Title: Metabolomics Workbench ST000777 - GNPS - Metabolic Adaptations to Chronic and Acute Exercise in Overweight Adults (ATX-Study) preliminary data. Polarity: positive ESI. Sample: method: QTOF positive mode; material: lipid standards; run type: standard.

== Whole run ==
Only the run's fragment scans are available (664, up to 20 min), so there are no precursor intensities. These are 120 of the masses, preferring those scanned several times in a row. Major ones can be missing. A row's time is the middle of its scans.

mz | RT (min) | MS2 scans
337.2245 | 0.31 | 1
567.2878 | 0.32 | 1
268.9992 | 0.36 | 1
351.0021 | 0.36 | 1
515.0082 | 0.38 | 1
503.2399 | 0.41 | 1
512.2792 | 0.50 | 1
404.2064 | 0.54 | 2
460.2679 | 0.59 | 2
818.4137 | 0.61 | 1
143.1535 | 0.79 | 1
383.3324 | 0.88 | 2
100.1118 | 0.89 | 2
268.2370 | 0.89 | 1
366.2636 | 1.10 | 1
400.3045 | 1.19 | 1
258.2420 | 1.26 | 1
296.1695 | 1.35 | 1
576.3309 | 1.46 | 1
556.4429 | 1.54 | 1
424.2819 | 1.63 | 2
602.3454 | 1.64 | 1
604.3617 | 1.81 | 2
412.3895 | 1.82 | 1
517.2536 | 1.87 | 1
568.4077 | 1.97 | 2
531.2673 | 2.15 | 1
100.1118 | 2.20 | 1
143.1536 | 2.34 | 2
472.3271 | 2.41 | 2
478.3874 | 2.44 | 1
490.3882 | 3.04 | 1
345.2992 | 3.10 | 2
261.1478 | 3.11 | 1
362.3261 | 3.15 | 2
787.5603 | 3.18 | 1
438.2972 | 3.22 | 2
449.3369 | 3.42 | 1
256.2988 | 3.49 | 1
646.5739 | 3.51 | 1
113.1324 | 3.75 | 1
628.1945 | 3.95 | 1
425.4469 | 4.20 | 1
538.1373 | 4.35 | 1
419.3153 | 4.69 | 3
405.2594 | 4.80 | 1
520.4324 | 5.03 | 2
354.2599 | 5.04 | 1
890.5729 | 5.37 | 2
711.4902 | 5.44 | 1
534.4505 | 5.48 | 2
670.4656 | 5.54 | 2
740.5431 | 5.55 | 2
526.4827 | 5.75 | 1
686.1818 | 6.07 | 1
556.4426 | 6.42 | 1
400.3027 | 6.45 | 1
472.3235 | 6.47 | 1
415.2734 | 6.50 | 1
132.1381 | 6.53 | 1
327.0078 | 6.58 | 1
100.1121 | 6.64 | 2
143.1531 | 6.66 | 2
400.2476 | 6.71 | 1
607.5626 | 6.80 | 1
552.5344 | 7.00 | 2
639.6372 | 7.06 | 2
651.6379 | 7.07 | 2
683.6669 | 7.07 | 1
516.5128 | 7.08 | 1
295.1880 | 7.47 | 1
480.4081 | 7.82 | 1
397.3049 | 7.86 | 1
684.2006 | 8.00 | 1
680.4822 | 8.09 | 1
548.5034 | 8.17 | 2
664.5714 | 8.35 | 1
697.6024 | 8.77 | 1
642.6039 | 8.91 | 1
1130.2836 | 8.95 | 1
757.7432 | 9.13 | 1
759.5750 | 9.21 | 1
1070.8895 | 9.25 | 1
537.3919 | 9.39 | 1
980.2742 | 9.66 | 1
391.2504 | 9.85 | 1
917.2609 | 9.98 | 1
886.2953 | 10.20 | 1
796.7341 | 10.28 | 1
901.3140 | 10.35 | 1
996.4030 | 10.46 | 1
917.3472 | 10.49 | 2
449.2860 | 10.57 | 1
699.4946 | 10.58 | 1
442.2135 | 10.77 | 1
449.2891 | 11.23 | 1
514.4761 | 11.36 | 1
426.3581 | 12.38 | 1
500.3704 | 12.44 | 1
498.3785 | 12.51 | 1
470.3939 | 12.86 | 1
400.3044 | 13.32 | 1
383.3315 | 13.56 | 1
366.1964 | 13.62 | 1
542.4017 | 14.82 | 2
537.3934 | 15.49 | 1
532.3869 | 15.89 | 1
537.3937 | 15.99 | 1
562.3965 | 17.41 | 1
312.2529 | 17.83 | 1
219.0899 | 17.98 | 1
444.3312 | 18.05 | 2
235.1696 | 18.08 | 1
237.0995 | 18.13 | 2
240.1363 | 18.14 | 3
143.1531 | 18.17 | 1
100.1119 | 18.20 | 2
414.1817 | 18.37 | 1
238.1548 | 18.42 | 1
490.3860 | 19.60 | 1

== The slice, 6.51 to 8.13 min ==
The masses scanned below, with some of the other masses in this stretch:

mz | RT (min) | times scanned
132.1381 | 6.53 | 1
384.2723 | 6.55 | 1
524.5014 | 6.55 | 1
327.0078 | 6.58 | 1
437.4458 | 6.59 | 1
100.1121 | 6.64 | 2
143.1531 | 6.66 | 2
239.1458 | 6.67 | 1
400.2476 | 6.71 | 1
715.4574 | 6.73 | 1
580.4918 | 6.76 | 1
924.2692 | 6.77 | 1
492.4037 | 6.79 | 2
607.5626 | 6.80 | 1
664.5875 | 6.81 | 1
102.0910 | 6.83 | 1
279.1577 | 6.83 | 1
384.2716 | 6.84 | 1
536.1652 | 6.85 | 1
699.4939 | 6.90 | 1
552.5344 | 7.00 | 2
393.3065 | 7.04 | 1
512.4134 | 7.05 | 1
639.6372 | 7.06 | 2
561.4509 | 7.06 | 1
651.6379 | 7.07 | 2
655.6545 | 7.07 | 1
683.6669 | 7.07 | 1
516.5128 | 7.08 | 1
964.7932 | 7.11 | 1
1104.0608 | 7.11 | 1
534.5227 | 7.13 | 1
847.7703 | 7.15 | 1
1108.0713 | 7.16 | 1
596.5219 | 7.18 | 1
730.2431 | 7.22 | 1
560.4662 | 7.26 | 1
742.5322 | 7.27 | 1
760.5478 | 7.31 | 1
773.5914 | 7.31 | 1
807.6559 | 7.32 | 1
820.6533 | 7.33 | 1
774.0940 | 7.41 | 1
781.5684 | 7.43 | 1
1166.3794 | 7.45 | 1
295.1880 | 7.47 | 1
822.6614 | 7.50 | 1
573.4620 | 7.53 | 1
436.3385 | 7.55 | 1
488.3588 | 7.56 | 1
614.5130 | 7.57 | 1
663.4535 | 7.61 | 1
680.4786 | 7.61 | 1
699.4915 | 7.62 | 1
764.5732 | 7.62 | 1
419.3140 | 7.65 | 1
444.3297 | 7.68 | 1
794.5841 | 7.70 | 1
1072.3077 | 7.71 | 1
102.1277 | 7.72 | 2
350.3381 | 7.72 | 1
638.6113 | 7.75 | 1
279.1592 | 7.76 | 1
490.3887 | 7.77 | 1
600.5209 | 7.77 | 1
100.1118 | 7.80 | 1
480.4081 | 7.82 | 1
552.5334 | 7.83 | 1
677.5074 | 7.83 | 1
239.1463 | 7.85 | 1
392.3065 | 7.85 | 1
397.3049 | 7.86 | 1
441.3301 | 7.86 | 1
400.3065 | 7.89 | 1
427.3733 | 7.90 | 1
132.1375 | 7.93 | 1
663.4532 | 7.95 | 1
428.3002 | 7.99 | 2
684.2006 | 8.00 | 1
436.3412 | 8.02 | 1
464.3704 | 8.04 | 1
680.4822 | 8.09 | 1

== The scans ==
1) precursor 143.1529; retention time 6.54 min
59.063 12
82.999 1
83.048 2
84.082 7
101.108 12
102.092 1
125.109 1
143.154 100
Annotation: Ion C8H19N2+, likely [M+H]+ of C8H18N2; structure open. Confidence 0.87. Likely class: Organonitrogen compounds.
Candidates for C8H18N2 [M+H]+, with the chance of each: N,N'-di(propan-2-yl)ethene-1,2-diamine, CC(C)NC=CNC(C)C 0.06 | N,N'-di(propan-2-yl)ethanimidamide, CC(=NC(C)C)NC(C)C 0.06 | something else 0.88
Peaks: 84.082: C5H10N+ loss of C3H9N | 101.108: C5H13N2+ loss of C3H6 | 143.154: precursor

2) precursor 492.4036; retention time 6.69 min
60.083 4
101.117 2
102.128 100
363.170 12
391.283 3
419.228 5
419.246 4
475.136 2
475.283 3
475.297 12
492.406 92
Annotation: Fragments with one fitting formula: 102.128 C6H16N+. Candidate ion formulas, none certain: C30H54NO4+, score 0.26. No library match.

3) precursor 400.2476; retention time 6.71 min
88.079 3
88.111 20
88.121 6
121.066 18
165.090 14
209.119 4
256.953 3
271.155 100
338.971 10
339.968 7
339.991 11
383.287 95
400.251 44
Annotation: Fragments with one fitting formula: 121.066 C8H9O+, 88.111 C5H14N+. Formula: undetermined. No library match.

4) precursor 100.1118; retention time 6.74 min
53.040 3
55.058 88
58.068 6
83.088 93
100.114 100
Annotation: Tentative composition C6H14N+. A better scan would help confirm this.

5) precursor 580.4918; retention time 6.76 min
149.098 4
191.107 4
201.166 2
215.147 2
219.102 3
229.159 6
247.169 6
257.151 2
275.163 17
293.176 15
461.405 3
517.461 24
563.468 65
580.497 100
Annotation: Ion C35H66NO5+, likely [M+NH4]+ of C35H62O5; structure open. Confidence 0.89.
Peaks: 191.107: C12H15O2+ | 219.102: C13H15O3+ | 229.159: C16H21O+ | 247.169: C16H23O2+ | 275.163: C17H23O3+ | 293.176: C17H25O4+ | 517.461: C34H61O3+ loss of CH5NO2 | 563.468: C35H63O5+ loss of NH3 | 580.497: precursor

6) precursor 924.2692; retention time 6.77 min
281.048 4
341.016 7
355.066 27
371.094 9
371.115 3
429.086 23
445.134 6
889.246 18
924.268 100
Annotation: Likely siloxane background ion. Confidence 0.95.

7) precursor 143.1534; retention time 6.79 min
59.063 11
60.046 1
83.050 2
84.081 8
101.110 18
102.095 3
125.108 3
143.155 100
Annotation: Tentative composition C8H19N2+. A better scan would help confirm this.

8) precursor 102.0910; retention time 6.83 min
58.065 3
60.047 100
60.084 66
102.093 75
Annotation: Tentative composition C5H12NO+.

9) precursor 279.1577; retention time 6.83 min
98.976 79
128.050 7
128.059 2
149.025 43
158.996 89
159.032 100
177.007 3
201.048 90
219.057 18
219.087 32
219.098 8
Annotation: Likely calcium adduct ion: CaC10H27N2O4+. Confidence 0.73.

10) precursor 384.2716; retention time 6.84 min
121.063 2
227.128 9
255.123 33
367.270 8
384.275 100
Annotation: Tentative composition C21H38NO5+. A better scan would help confirm this. Confidence 0.61.
Peaks: 227.128: C12H19O4+ | 255.123: C13H19O5+ | 384.275: precursor

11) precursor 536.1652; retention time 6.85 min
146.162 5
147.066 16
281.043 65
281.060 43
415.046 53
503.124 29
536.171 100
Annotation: Likely siloxane background ion. A better scan would help confirm this. Confidence 0.92.

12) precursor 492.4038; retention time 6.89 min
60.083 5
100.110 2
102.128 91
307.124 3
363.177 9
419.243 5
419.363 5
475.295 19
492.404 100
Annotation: Tentative composition C30H54NO4+. This spectrum alone may not be enough to confirm it. Confidence 0.53.

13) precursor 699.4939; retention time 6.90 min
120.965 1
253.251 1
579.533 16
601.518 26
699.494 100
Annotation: Tentative composition C37H73NaO8P+. A better scan would help confirm this. Confidence 0.69.
Peaks: 579.533: C35H72NaO4+ | 601.518: C37H70NaO4+ loss of H3PO4 | 699.494: precursor

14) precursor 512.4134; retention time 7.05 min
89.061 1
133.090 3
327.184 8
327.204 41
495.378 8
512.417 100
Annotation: Ion C26H58NO8+, likely [M+NH4]+ of C26H54O8; structure open. Confidence 0.81.
Candidates for C26H54O8 [M+NH4]+, with the chance of each: Dodecylheptaglycol, CCCCCCCCCCCCOCCOCCOCCOCCOCCOCCOCCO 0.48 | something else 0.52
Peaks: 327.204: C14H31O8+ | 512.417: precursor

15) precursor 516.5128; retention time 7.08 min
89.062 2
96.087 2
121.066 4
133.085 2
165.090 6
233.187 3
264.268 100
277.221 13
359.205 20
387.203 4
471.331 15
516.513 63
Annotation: Tentatively the lipid Cer 35:1;O2 (C35H69NO3, [M+H-2H2O]+). Confidence 0.67.
Peaks: 264.268: C18H34N+ | 516.513: precursor

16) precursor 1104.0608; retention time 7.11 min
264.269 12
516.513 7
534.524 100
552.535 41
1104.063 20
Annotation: Appears at about the same time as scan 15, and together they fit one molecule, C35H69NO3, as [M+H-2H2O]+ there and [2M+H]+ here. So this ion is probably C70H139N2O6+.

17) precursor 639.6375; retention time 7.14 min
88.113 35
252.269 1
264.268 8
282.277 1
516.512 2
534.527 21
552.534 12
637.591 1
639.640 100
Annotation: Candidate ion formulas, none certain: C40H83N2O3+, score 0.56. The first would be C40H82N2O3 as [M+H]+. If C40H83N2O3+: assigned ions: 552.534 C35H70NO3+, 264.268 C18H34N+, 88.113 C5H14N+. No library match.

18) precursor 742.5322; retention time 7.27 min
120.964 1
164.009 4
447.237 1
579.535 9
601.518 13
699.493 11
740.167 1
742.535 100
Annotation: Tentatively the lipid PE 34:0 (C39H78NO8P, [M+Na]+). Confidence 0.66.
Peaks: 164.009: C2H8NNaO4P+ | 601.518: C37H70NaO4+ | 699.493: C37H73NaO8P+ loss of C2H5N | 742.535: precursor

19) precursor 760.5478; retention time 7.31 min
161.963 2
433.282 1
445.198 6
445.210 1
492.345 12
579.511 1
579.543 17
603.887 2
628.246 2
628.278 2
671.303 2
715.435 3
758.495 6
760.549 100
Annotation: Tentative composition C41H79NO9P+.
Peaks: 492.345: C25H51NO6P+ | 760.549: precursor

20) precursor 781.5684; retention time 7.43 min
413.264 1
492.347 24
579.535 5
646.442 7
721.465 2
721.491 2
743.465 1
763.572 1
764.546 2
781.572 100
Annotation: Tentative composition C43H83NaO8P+. This ion alone may not settle the call.

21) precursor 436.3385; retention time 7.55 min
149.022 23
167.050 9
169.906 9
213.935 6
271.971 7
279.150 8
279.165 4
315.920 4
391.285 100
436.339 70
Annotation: Tentative composition C26H46NO4+. A better scan would help confirm this. Confidence 0.82.
Peaks: 167.050: C12H7O+ | 391.285: C24H39O4+ loss of C2H7N | 436.339: precursor

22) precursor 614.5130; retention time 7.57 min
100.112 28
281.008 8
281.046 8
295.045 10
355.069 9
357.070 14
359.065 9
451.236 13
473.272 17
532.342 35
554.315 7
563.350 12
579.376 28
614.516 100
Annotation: Fragments with one fitting formula: 100.112 C6H14N+. Formula: undetermined. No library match.

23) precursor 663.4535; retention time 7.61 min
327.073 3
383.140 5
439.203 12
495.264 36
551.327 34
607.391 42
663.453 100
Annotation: Neutral formula C42H63O4P ([M+H]+); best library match Tris(2,4-di-tert-butylphenyl)phosphate, SMILES CC(C)(C)c1ccc(OP(=O)(Oc2ccc(C(C)(C)C)cc2C(C)(C)C)Oc2ccc(C(C)(C)C)cc2C(C)(C)C)c(C(C)(C)C)c1. Class: Organic acids and derivatives > Organic phosphoric acids and derivatives.
Peaks: 383.140: C22H24O4P+ | 439.203: C26H32O4P+ | 495.264: C30H40O4P+ | 551.327: C34H48O4P+ | 607.391: C38H56O4P+ loss of C4H8 | 663.453: precursor

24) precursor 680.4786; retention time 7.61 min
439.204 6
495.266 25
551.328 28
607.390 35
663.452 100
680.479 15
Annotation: Appears at about the same time as scan 23, and the two masses fit one molecule, C42H63O4P, as [M+H]+ there and [M+NH4]+ here. [M+NH4]+ of C42H63O4P, probably Tris(2,4-di-tert-butylphenyl)phosphate, CC(C)(C)c1ccc(OP(=O)(Oc2ccc(C(C)(C)C)cc2C(C)(C)C)Oc2ccc(C(C)(C)C)cc2C(C)(C)C)c(C(C)(C)C)c1. Confidence 0.73. Likely class: Organic phosphoric acids and derivatives.
Candidates for C42H63O4P [M+NH4]+, with the chance of each: Tris(2,4-di-tert-butylphenyl)phosphate, CC(C)(C)c1ccc(OP(=O)(Oc2ccc(C(C)(C)C)cc2C(C)(C)C)Oc2ccc(C(C)(C)C)cc2C(C)(C)C)c(C(C)(C)C)c1 0.73 | tris(3,5-ditert-butylphenyl) phosphate, CC(C)(C)c1cc(OP(=O)(Oc2cc(C(C)(C)C)cc(C(C)(C)C)c2)Oc2cc(C(C)(C)C)cc(C(C)(C)C)c2)cc(C(C)(C)C)c1 0.04 | something else 0.23
Peaks: 439.204: C26H32O4P+ | 495.266: C30H40O4P+ | 551.328: C34H48O4P+ | 607.390: C38H56O4P+ loss of C4H11N | 663.452: C42H64O4P+ loss of NH3 | 680.479: precursor

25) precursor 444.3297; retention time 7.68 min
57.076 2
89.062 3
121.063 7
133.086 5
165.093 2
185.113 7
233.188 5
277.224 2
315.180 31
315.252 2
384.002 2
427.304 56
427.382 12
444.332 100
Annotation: Tentatively CC(C)(C)CC(C)(C)c1ccc(OCCOCCOCCOCCOCCO)cc1 or a related isomer (C24H42O6, [M+NH4]+). Confidence 0.52. Likely class: Benzene and substituted derivatives.
Candidates for C24H42O6 [M+NH4]+, with the chance of each: CC(C)(C)CC(C)(C)c1ccc(OCCOCCOCCOCCOCCO)cc1 0.44 | something else 0.56
Peaks: 233.188: C16H25O+ | 315.180: C16H27O6+ | 427.304: C24H43O6+ loss of NH3 | 444.332: precursor

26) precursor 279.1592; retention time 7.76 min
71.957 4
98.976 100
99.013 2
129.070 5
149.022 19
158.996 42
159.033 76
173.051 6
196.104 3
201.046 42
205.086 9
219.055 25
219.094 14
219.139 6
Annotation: Likely calcium adduct ion: CaC10H27N2O4+. Confidence 0.73.

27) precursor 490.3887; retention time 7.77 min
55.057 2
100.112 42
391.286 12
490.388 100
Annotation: Tentative composition C30H52NO4+. A better scan would help confirm this. Confidence 0.80.
Peaks: 100.112: C6H14N+ | 391.286: C24H39O4+ loss of C6H13N | 490.388: precursor

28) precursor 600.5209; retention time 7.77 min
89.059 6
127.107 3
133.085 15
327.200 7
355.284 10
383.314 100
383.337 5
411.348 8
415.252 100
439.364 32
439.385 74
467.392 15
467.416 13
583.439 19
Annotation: Composition C35H70NO6+; not identified further.

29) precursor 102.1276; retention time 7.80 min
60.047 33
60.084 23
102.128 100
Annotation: Tentative composition C6H16N+.

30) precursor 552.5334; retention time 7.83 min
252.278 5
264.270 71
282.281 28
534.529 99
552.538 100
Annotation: Composition C35H70NO3+; not identified further.

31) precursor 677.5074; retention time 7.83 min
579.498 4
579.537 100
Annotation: Tentative composition C37H74O8P+. This ion alone may not settle the call. Confidence 0.62.
Peaks: 579.537: C37H71O4+ loss of H3PO4

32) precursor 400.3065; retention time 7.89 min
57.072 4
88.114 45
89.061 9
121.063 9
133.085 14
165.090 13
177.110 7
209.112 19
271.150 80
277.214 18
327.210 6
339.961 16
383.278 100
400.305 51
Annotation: Tentative composition C22H42NO5+. A better scan would help confirm this.

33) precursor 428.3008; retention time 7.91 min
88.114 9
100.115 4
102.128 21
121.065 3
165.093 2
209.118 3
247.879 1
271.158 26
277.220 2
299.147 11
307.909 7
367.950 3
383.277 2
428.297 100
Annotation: Fragments with one fitting formula: 102.128 C6H16N+. Candidate ion formulas, none certain: C23H42NO6+, score 0.13. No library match.

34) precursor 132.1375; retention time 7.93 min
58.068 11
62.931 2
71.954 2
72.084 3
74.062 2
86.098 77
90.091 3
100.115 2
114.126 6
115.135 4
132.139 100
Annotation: Tentative composition C7H18NO+. A better scan would help confirm this.

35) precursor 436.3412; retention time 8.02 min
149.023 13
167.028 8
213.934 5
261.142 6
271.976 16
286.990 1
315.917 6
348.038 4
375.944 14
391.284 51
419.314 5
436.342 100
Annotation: Ion C26H46NO4+, likely [M+NH4]+ of C26H42O4; structure open. Confidence 0.88. Likely class: Benzene and substituted derivatives. A better scan would help confirm this.
Peaks: 149.023: C8H5O3+ | 391.284: C24H39O4+ loss of C2H7N | 419.314: C26H43O4+ loss of NH3 | 436.342: precursor

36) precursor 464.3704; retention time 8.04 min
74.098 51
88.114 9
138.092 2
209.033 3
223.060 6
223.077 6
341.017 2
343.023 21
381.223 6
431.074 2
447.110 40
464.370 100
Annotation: Tentative composition C28H50NO4+. A better scan would help confirm this.

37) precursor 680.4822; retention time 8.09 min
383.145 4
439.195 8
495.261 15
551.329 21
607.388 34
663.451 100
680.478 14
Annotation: [M+NH4]+ of C42H63O4P, probably Tris(2,4-di-tert-butylphenyl)phosphate, CC(C)(C)c1ccc(OP(=O)(Oc2ccc(C(C)(C)C)cc2C(C)(C)C)Oc2ccc(C(C)(C)C)cc2C(C)(C)C)c(C(C)(C)C)c1. Confidence 0.73. Likely class: Organic phosphoric acids and derivatives.
Candidates for C42H63O4P [M+NH4]+, with the chance of each: Tris(2,4-di-tert-butylphenyl)phosphate, CC(C)(C)c1ccc(OP(=O)(Oc2ccc(C(C)(C)C)cc2C(C)(C)C)Oc2ccc(C(C)(C)C)cc2C(C)(C)C)c(C(C)(C)C)c1 0.73 | something else 0.27
Peaks: 551.329: C34H48O4P+ | 607.388: C38H56O4P+ loss of C4H11N | 663.451: C42H64O4P+ loss of NH3 | 680.478: precursor

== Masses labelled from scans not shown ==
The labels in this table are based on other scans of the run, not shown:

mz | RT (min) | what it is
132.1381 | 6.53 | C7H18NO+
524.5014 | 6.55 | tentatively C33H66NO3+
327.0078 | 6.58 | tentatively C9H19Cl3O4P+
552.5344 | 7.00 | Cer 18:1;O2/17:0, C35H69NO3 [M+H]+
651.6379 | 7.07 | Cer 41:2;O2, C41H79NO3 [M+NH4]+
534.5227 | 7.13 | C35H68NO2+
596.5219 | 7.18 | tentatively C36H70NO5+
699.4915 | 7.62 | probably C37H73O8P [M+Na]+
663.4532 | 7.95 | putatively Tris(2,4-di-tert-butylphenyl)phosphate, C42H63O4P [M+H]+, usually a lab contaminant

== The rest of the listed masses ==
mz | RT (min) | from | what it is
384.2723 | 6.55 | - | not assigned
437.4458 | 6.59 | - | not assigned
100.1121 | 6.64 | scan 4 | tentatively C6H14N+
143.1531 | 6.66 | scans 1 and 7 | probably C8H18N2 [M+H]+
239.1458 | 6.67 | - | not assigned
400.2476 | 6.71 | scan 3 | not assigned
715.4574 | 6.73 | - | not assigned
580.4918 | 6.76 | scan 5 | probably C35H62O5 [M+NH4]+
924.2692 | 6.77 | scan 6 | probably a siloxane background ion
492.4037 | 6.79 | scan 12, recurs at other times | tentatively C30H54NO4+ (perhaps background, or a peak's tail)
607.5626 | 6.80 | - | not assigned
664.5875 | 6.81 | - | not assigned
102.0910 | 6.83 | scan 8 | tentatively C5H12NO+
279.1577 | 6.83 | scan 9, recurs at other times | probably a calcium adduct ion (perhaps background, or a peak's tail)
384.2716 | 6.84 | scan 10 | tentatively C21H38NO5+
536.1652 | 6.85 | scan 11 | probably a siloxane background ion
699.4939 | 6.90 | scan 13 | tentatively C37H73NaO8P+
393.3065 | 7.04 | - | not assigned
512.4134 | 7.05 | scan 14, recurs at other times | probably C26H54O8 [M+NH4]+ (perhaps background, or a peak's tail)
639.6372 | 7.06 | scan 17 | not assigned
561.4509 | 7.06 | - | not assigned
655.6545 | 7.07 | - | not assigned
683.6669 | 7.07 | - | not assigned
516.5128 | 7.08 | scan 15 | tentatively Cer 35:1;O2, C35H69NO3 [M+H-2H2O]+
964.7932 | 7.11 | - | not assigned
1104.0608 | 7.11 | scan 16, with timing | probably [2M+H]+ of the molecule that gives 516.5128 (tentatively Cer 35:1;O2)
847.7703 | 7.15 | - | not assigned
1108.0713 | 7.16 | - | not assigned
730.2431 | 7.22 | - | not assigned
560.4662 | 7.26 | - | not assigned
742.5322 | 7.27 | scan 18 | tentatively PE 34:0, C39H78NO8P [M+Na]+
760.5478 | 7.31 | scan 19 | tentatively C41H79NO9P+
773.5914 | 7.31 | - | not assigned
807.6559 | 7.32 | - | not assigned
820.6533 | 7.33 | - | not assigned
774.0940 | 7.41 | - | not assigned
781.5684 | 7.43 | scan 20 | tentatively C43H83NaO8P+
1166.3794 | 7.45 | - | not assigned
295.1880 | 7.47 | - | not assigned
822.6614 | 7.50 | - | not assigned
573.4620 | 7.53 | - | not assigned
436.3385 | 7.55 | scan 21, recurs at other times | tentatively C26H46NO4+ (perhaps background, or a peak's tail)
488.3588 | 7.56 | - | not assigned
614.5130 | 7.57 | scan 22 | not assigned
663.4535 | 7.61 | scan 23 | putatively Tris(2,4-di-tert-butylphenyl)phosphate, C42H63O4P [M+H]+, usually a lab contaminant
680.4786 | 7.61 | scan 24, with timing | probably [M+NH4]+ of the molecule that gives 663.4535 (putatively Tris(2,4-di-tert-butylphenyl)phosphate), usually a lab contaminant
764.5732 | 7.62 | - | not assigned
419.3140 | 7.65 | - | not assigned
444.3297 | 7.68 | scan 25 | tentatively CC(C)(C)CC(C)(C)c1ccc(OCCOCCOCCOCCOCCO)cc1 or an isomer, C24H42O6 [M+NH4]+, usually a lab contaminant
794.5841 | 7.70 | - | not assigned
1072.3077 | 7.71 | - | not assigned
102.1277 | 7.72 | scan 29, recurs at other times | tentatively C6H16N+ (perhaps background, or a peak's tail)
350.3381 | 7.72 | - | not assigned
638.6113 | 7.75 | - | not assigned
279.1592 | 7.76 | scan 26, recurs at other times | probably a calcium adduct ion (perhaps background, or a peak's tail)
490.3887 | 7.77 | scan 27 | tentatively C30H52NO4+
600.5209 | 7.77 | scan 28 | probably C35H70NO6+
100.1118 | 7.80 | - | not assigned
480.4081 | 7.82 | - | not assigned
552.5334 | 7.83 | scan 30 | probably C35H70NO3+
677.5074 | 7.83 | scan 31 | tentatively C37H74O8P+
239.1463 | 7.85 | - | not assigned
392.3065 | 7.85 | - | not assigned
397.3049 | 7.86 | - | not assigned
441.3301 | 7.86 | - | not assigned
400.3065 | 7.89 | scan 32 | tentatively C22H42NO5+
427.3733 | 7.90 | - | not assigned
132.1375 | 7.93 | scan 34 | tentatively C7H18NO+
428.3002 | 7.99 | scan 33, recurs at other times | not assigned (perhaps background, or a peak's tail)
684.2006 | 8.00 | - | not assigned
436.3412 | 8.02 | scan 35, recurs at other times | probably C26H42O4 [M+NH4]+ (perhaps background, or a peak's tail)
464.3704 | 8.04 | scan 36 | tentatively C28H50NO4+
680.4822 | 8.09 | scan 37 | likely Tris(2,4-di-tert-butylphenyl)phosphate, C42H63O4P [M+NH4]+, usually a lab contaminant

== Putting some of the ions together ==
- At 7.08 min, 2 masses probably come from one molecule, tentatively Cer 35:1;O2 (C35H69NO3): 516.5128 [M+H-2H2O]+ and 1104.0608 [2M+H]+.
- At 7.61 min, 2 masses probably come from one molecule, putatively Tris(2,4-di-tert-butylphenyl)phosphate (C42H63O4P), usually a lab contaminant: 663.4535 [M+H]+ and 680.4786 [M+NH4]+.